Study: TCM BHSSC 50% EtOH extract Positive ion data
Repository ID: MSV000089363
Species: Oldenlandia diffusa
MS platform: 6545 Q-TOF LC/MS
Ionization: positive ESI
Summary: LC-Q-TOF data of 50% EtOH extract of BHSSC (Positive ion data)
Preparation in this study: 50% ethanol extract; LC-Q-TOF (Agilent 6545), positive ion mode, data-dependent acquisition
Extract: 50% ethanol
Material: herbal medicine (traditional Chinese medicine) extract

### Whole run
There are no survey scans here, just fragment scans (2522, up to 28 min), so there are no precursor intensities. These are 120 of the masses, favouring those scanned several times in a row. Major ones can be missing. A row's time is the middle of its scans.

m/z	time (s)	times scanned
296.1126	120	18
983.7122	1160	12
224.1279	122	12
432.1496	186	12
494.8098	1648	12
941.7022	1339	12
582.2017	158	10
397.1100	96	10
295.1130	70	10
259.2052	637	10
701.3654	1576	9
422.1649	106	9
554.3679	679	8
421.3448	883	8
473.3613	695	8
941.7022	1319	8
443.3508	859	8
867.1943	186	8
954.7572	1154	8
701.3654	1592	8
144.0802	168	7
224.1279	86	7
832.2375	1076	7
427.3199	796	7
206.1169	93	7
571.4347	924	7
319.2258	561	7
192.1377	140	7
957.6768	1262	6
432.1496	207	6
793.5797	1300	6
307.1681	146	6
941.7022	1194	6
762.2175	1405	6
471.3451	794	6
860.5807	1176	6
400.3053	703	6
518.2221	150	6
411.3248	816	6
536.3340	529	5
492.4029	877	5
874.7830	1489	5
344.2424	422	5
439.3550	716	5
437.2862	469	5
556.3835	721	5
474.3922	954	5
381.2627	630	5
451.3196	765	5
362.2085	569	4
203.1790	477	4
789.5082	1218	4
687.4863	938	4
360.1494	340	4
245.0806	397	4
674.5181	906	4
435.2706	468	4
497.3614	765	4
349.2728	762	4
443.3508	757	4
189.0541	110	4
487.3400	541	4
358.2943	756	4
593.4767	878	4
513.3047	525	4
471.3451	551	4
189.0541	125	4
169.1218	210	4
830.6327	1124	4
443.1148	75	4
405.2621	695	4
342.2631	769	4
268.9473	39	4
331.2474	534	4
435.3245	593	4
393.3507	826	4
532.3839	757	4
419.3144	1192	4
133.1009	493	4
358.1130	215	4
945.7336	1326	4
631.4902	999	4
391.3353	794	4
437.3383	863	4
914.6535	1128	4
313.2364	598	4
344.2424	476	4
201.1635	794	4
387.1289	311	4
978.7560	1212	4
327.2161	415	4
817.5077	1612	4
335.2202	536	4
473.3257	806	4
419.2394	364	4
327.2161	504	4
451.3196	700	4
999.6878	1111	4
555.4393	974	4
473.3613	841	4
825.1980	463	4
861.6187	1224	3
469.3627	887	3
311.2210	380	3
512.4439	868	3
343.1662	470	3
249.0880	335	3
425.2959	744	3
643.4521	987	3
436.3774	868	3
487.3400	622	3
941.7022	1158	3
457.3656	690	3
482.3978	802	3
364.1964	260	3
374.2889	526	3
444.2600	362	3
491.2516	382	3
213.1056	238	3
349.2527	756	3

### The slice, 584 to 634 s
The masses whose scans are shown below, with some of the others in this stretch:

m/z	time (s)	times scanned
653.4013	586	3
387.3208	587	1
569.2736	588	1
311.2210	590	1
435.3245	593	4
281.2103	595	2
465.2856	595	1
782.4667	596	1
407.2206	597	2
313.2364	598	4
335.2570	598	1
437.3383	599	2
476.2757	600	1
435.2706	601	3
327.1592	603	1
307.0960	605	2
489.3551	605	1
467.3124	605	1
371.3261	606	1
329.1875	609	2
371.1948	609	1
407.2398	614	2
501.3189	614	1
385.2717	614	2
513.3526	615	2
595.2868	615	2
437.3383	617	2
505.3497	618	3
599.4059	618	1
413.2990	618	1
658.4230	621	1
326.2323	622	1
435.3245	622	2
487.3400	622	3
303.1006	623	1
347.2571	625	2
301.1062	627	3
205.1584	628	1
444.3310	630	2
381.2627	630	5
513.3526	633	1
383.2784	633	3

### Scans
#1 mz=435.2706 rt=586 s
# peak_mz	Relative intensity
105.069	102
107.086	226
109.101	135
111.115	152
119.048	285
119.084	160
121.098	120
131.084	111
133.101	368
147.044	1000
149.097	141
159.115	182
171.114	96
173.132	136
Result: [M+Na]+ of C23H40O6; a weak lead is CC(=CC(C)CC(CO)CC(C)CC(C)C(C)O)C=C(CC(C)C(=O)O)C(=O)O or something close to it. (p = 0.57).
Structure candidates for C23H40O6 [M+Na]+, most likely first: 43% CC(=CC(C)CC(CO)CC(C)CC(C)C(C)O)C=C(CC(C)C(=O)O)C(=O)O; 57% other
Fragment ions: 105.069: C8H9+; 107.086: C8H11+; 109.101: C8H13+; 119.048: C8H7O+; 119.084: C9H11+; 147.044: C9H7O2+; 149.097: C10H13O+; 159.115: C12H15+; 173.132: C13H17+

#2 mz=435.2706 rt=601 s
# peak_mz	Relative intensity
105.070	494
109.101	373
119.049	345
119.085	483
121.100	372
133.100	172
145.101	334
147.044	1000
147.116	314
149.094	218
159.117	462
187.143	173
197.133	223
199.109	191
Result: Fragments with one fitting formula: 159.117 C12H15+, 147.116 C11H15+, 145.101 C11H13+, 109.101 C8H13+, 105.070 C8H9+.

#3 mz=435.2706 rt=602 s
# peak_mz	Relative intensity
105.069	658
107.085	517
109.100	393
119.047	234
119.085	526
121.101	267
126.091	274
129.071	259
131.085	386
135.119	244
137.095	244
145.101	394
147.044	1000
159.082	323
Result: Fragments with one fitting formula: 145.101 C11H13+, 131.085 C10H11+, 119.085 C9H11+, 107.085 C8H11+, 105.069 C8H9+.

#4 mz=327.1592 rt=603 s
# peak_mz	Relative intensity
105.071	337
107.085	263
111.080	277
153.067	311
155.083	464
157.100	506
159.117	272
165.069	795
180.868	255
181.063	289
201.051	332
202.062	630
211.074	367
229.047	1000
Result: C20H23O4+; most likely C20H22O4 as [M+H]+. No structure assigned. (p = 0.92).
Fragment ions: 105.071: C8H9+; 107.085: C8H11+; 111.080: C7H11O+; 157.100: C12H13+ (loss of C8H10O4); 159.117: C12H15+ (loss of C8H8O4); 165.069: C13H9+ (loss of C7H14O4); 181.063: C13H9O+ (loss of C7H14O3); 211.074: C14H11O2+ (loss of C6H12O2); 229.047: C13H9O4+ (loss of C7H14)

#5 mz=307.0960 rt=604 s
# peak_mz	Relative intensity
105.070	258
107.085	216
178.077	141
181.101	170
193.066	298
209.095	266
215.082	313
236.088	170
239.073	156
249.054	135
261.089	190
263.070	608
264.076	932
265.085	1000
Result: C19H15O4+; most likely C19H14O4 as [M+H]+. No structure assigned. (p = 0.83).
Structure candidates for C19H14O4 [M+H]+, most likely first: 26% 1,6,6-trimethylnaphtho[1,2-g][1]benzofuran-7,10,11-trione, Cc1coc2c1C(=O)C(=O)c1c-2ccc2c1C=CC(=O)C2(C)C; 4% CC12CCC(=O)c3coc(c31)C(=O)c1cc3c(cc12)C(=O)CC3 (in silico); 70% other
Fragment ions: 105.070: C8H9+; 193.066: C14H9O+ (loss of C5H6O3); 209.095: C15H13O+ (loss of C4H2O3); 249.054: C16H9O3+ (loss of C3H6O); 261.089: C18H13O2+ (loss of CH2O2); 263.070: C17H11O3+ (loss of C2H4O); 265.085: C17H13O3+ (loss of C2H2O)

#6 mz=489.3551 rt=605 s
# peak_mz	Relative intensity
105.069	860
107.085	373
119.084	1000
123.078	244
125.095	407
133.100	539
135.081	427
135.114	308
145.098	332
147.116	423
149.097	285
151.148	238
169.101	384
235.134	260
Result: Best ion formula, uncertain: C30H49O5+. (p = 0.81).
Fragment ions: 105.069: C8H9+; 107.085: C8H11+; 119.084: C9H11+; 125.095: C8H13O+; 135.081: C9H11O+; 147.116: C11H15+; 151.148: C11H19+; 169.101: C13H13+; 235.134: C14H19O3+

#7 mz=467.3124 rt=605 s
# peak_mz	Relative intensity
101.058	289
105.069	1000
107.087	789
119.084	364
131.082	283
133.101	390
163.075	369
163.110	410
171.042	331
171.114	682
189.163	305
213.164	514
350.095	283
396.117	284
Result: No confident match or formula.

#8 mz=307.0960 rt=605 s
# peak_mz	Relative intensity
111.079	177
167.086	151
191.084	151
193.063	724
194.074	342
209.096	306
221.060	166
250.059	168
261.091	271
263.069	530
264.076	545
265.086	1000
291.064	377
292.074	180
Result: C19H15O4+; most likely C19H14O4 as [M+H]+. No structure assigned. (p = 0.77).
Structure candidates for C19H14O4 [M+H]+, most likely first: 18% CC12C=CC(O)c3coc(c31)C(=O)c1c2ccc2c1CCC2=O; 12% 1,6,6-trimethylnaphtho[1,2-g][1]benzofuran-7,10,11-trione, Cc1coc2c1C(=O)C(=O)c1c-2ccc2c1C=CC(=O)C2(C)C; 70% other
Fragment ions: 167.086: C13H11+ (loss of C6H4O4); 191.084: C15H11+ (loss of C4H4O4); 193.063: C14H9O+ (loss of C5H6O3); 209.096: C15H13O+ (loss of C4H2O3); 221.060: C15H9O2+ (loss of C4H6O2); 261.091: C18H13O2+ (loss of CH2O2); 263.069: C17H11O3+ (loss of C2H4O); 265.086: C17H13O3+ (loss of C2H2O); 291.064: C18H11O4+ (loss of CH4)

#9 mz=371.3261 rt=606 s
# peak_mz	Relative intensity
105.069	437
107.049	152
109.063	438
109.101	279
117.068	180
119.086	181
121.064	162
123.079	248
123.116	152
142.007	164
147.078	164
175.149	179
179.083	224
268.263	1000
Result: Tentative formulas, best first: C21H43N2O3+ 0.57. Assuming C21H43N2O3+: peaks explained: 268.263 C17H34NO+, 175.149 C13H19+, 123.116 C9H15+, 123.079 C8H11O+, 121.064 C8H9O+, 119.086 C9H11+, 117.068 C9H9+, 109.101 C8H13+, 109.063 C7H9O+, 107.049 C7H7O+, 105.069 C8H9+.

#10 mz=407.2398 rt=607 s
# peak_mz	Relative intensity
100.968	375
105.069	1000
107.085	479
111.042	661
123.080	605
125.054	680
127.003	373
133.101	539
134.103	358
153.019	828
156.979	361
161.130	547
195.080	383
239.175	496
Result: Fragments with one fitting formula: 105.069 C8H9+.

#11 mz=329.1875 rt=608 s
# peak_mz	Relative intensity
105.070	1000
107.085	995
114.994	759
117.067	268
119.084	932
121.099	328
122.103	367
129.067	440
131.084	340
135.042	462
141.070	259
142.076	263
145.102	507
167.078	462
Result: Fragments with one fitting formula: 145.102 C11H13+, 141.070 C11H9+, 105.070 C8H9+.

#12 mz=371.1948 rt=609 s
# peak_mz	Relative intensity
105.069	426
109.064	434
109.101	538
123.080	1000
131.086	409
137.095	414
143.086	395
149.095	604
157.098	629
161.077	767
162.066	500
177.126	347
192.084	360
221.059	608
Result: Fragments with one fitting formula: 131.086 C10H11+, 109.101 C8H13+, 105.069 C8H9+.

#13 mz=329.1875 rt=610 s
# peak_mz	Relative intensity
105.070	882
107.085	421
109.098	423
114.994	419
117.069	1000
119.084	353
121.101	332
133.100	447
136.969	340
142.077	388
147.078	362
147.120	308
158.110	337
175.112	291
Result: Fragments with one fitting formula: 105.070 C8H9+.

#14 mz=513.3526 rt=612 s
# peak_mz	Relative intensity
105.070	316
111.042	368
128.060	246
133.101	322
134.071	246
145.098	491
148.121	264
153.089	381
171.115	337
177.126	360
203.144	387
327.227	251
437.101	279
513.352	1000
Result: Fragments with one fitting formula: 105.070 C8H9+.

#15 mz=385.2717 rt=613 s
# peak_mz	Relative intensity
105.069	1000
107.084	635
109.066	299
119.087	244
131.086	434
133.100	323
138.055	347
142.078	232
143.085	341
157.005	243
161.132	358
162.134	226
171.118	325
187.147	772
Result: Best ion formula, uncertain: C25H37O3+. Another ion of the same compound would help confirm this. (p = 0.72).
Fragment ions: 105.069: C8H9+; 107.084: C8H11+; 131.086: C10H11+; 143.085: C11H11+; 161.132: C12H17+; 187.147: C14H19+ (loss of C11H18O3)

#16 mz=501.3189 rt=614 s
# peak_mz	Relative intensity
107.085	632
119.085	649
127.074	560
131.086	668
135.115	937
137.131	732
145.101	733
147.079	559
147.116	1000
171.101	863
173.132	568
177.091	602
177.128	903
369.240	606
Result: Fragments with one fitting formula: 173.132 C13H17+, 145.101 C11H13+, 131.086 C10H11+, 119.085 C9H11+, 107.085 C8H11+.

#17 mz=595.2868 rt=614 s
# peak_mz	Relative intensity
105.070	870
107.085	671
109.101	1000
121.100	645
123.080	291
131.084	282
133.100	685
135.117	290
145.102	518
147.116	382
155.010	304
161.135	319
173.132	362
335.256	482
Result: Fragments with one fitting formula: 147.116 C11H15+, 145.102 C11H13+, 135.117 C10H15+, 109.101 C8H13+, 105.070 C8H9+. Tentative formulas, best first: C32H44NaO9+ 0.13.

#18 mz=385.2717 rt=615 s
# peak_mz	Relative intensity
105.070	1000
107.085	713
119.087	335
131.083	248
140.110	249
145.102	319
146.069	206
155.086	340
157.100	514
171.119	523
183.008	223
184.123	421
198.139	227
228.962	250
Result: Fragments with one fitting formula: 145.102 C11H13+, 107.085 C8H11+, 105.070 C8H9+.

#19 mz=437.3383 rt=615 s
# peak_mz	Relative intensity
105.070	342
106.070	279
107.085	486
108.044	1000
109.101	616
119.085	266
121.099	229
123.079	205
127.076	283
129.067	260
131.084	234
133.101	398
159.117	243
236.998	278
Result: Fragments with one fitting formula: 159.117 C12H15+, 127.076 C7H11O2+, 109.101 C8H13+, 107.085 C8H11+, 105.070 C8H9+. Tentative formulas, best first: C25H45N2O4+ 0.28.

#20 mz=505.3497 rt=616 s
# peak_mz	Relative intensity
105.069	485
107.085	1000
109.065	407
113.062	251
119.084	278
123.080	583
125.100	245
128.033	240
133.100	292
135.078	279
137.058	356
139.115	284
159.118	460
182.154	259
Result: Best ion formula, uncertain: C30H49O6+. Another ion of the same compound would help confirm this. (p = 0.52).
Fragment ions: 105.069: C8H9+; 107.085: C8H11+; 109.065: C7H9O+; 119.084: C9H11+; 123.080: C8H11O+; 137.058: C8H9O2+; 159.118: C12H15+

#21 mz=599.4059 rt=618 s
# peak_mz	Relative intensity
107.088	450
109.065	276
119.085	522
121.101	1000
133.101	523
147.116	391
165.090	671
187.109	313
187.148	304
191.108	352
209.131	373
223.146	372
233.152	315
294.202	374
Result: Tentative formulas, best first: C35H55N2O6+ 0.11.

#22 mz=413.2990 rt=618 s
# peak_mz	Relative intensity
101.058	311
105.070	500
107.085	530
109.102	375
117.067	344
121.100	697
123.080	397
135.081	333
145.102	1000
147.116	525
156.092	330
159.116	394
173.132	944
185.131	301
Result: Fragments with one fitting formula: 173.132 C13H17+, 135.081 C9H11O+, 109.102 C8H13+, 105.070 C8H9+. Tentative formulas, best first: C25H42NaO3+ 0.14; C22H41N2O5+ 0.14.

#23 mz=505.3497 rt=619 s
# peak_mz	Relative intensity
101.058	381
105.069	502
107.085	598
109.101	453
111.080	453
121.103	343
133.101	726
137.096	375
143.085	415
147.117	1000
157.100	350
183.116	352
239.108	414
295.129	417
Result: Best ion formula, uncertain: C30H49O6+. Another ion of the same compound would help confirm this. (p = 0.78).
Fragment ions: 101.058: C5H9O2+; 105.069: C8H9+; 107.085: C8H11+; 109.101: C8H13+; 111.080: C7H11O+; 137.096: C9H13O+; 143.085: C11H11+; 147.117: C11H15+; 157.100: C12H13+; 183.116: C14H15+; 239.108: C16H15O2+

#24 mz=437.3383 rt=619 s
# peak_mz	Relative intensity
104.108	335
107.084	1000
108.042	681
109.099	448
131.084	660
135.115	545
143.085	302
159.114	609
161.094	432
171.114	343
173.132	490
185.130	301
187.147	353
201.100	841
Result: Fragments with one fitting formula: 104.108 C5H14NO+.

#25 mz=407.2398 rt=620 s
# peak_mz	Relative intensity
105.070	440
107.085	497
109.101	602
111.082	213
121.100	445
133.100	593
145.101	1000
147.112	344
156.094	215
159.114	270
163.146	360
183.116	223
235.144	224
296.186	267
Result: Fragments with one fitting formula: 145.101 C11H13+, 109.101 C8H13+, 107.085 C8H11+, 105.070 C8H9+.

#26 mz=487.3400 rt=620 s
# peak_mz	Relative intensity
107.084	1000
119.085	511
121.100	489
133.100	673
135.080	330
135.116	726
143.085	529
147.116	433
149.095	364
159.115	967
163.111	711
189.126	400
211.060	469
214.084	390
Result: Composition C30H47O5+; not identified further. (p = 0.97).
Fragment ions: 107.084: C8H11+; 119.085: C9H11+; 135.080: C9H11O+; 135.116: C10H15+; 143.085: C11H11+; 147.116: C11H15+; 149.095: C10H13O+; 159.115: C12H15+; 163.111: C11H15O+; 189.126: C13H17O+; 211.060: C10H11O5+

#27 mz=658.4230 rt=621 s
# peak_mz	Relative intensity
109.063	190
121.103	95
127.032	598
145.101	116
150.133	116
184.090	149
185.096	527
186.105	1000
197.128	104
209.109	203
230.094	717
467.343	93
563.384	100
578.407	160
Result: Fragments with one fitting formula: 145.101 C11H13+.

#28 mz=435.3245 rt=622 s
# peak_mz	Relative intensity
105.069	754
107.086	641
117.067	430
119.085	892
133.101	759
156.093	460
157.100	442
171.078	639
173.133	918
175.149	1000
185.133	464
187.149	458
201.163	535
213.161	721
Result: Best ion formula, uncertain: C30H43O2+. (p = 0.81).
Fragment ions: 105.069: C8H9+; 107.086: C8H11+; 119.085: C9H11+; 157.100: C12H13+; 173.133: C13H17+; 175.149: C13H19+; 185.133: C14H17+; 187.149: C14H19+; 201.163: C15H21+

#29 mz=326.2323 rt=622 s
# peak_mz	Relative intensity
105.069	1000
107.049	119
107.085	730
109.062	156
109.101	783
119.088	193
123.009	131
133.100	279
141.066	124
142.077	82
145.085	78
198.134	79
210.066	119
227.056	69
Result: Composition C18H32NO4+; not identified further. (p = 0.98).
Fragment ions: 105.069: C8H9+; 107.049: C7H7O+; 107.085: C8H11+; 109.101: C8H13+; 145.085: C7H13O3+ (loss of C11H19NO)

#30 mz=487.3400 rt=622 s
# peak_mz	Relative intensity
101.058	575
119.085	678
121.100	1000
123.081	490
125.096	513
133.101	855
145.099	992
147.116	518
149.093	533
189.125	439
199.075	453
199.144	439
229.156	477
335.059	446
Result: Composition C30H47O5+; not identified further. (p = 0.97).
Fragment ions: 101.058: C5H9O2+; 119.085: C9H11+; 123.081: C8H11O+; 125.096: C8H13O+; 145.099: C11H13+; 147.116: C11H15+; 199.075: C13H11O2+; 229.156: C16H21O+

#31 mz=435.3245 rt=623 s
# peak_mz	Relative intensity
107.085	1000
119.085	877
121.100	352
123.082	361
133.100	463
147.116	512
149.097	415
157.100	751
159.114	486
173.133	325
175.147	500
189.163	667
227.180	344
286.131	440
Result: Composition C30H43O2+; not identified further. (p = 0.90).
Fragment ions: 107.085: C8H11+; 119.085: C9H11+; 147.116: C11H15+; 157.100: C12H13+; 173.133: C13H17+; 175.147: C13H19+; 189.163: C14H21+; 227.180: C17H23+

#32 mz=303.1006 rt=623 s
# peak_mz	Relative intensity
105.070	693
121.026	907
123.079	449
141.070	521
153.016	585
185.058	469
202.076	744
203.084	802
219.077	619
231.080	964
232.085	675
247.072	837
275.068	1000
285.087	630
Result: Best ion formula, uncertain: C20H15O3+. (p = 0.66).
Structure candidates for C20H14O3 [M+H]+, most likely first: 46% Florantyrone, O=C(O)CCC(=O)c1ccc2c(c1)-c1cccc3cccc-2c13; 54% other
Fragment ions: 105.070: C8H9+ (loss of C12H6O3); 141.070: C11H9+ (loss of C9H6O3); 185.058: C12H9O2+ (loss of C8H6O); 203.084: C16H11+ (loss of C4H4O3); 231.080: C17H11O+ (loss of C3H4O2); 275.068: C18H11O3+ (loss of C2H4)

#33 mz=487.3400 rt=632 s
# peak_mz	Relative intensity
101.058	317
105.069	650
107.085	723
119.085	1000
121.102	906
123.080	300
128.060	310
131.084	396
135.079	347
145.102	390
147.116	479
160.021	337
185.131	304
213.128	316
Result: Composition C30H47O5+; not identified further. (p = 0.98).
Structure candidates for C30H46O5 [M+H]+, most likely first: 6% 11-Anhydro-16-oxoalisol A, CC(CC(O)C(O)C(C)(C)O)C1=C2C=CC3C4(C)CCC(=O)C(C)(C)C4CCC3(C)C2(C)CC1=O; 6% Alisol C, CC(CC(O)C1OC1(C)C)C1=C2CC(O)C3C4(C)CCC(=O)C(C)(C)C4CCC3(C)C2(C)CC1=O; 88% other
Fragment ions: 101.058: C5H9O2+; 105.069: C8H9+; 107.085: C8H11+; 119.085: C9H11+; 123.080: C8H11O+; 131.084: C10H11+; 135.079: C9H11O+; 145.102: C11H13+; 147.116: C11H15+; 185.131: C14H17+; 213.128: C15H17O+

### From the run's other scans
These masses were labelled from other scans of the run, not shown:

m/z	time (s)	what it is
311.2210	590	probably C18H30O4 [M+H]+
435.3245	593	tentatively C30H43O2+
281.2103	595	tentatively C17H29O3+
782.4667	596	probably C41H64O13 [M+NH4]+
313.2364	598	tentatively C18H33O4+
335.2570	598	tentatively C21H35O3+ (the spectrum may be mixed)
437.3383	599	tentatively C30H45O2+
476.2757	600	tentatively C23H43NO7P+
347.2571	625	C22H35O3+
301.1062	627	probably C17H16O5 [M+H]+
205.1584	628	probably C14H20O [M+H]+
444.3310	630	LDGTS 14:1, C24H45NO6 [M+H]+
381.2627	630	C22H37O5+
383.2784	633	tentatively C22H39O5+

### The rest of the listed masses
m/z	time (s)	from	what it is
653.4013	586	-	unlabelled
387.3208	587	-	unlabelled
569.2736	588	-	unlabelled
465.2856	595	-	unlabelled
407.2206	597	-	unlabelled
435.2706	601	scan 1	tentatively CC(=CC(C)CC(CO)CC(C)CC(C)C(C)O)C=C(CC(C)C(=O)O)C(=O)O or an isomer, C23H40O6 [M+Na]+
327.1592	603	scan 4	probably C20H22O4 [M+H]+
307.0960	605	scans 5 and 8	probably C19H14O4 [M+H]+
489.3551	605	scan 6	tentatively C30H49O5+
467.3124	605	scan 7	unlabelled
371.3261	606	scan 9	unlabelled
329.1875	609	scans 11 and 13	unlabelled
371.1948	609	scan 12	unlabelled
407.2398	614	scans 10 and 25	unlabelled
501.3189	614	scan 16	unlabelled
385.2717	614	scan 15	tentatively C25H37O3+
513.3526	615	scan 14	unlabelled
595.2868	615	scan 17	unlabelled
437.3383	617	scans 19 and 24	unlabelled
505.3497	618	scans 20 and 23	tentatively C30H49O6+
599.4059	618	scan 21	unlabelled
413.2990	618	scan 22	unlabelled
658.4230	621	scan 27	unlabelled
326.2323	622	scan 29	C18H32NO4+
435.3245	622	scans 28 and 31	tentatively C30H43O2+
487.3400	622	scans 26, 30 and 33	C30H47O5+
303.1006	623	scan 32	tentatively C20H15O3+
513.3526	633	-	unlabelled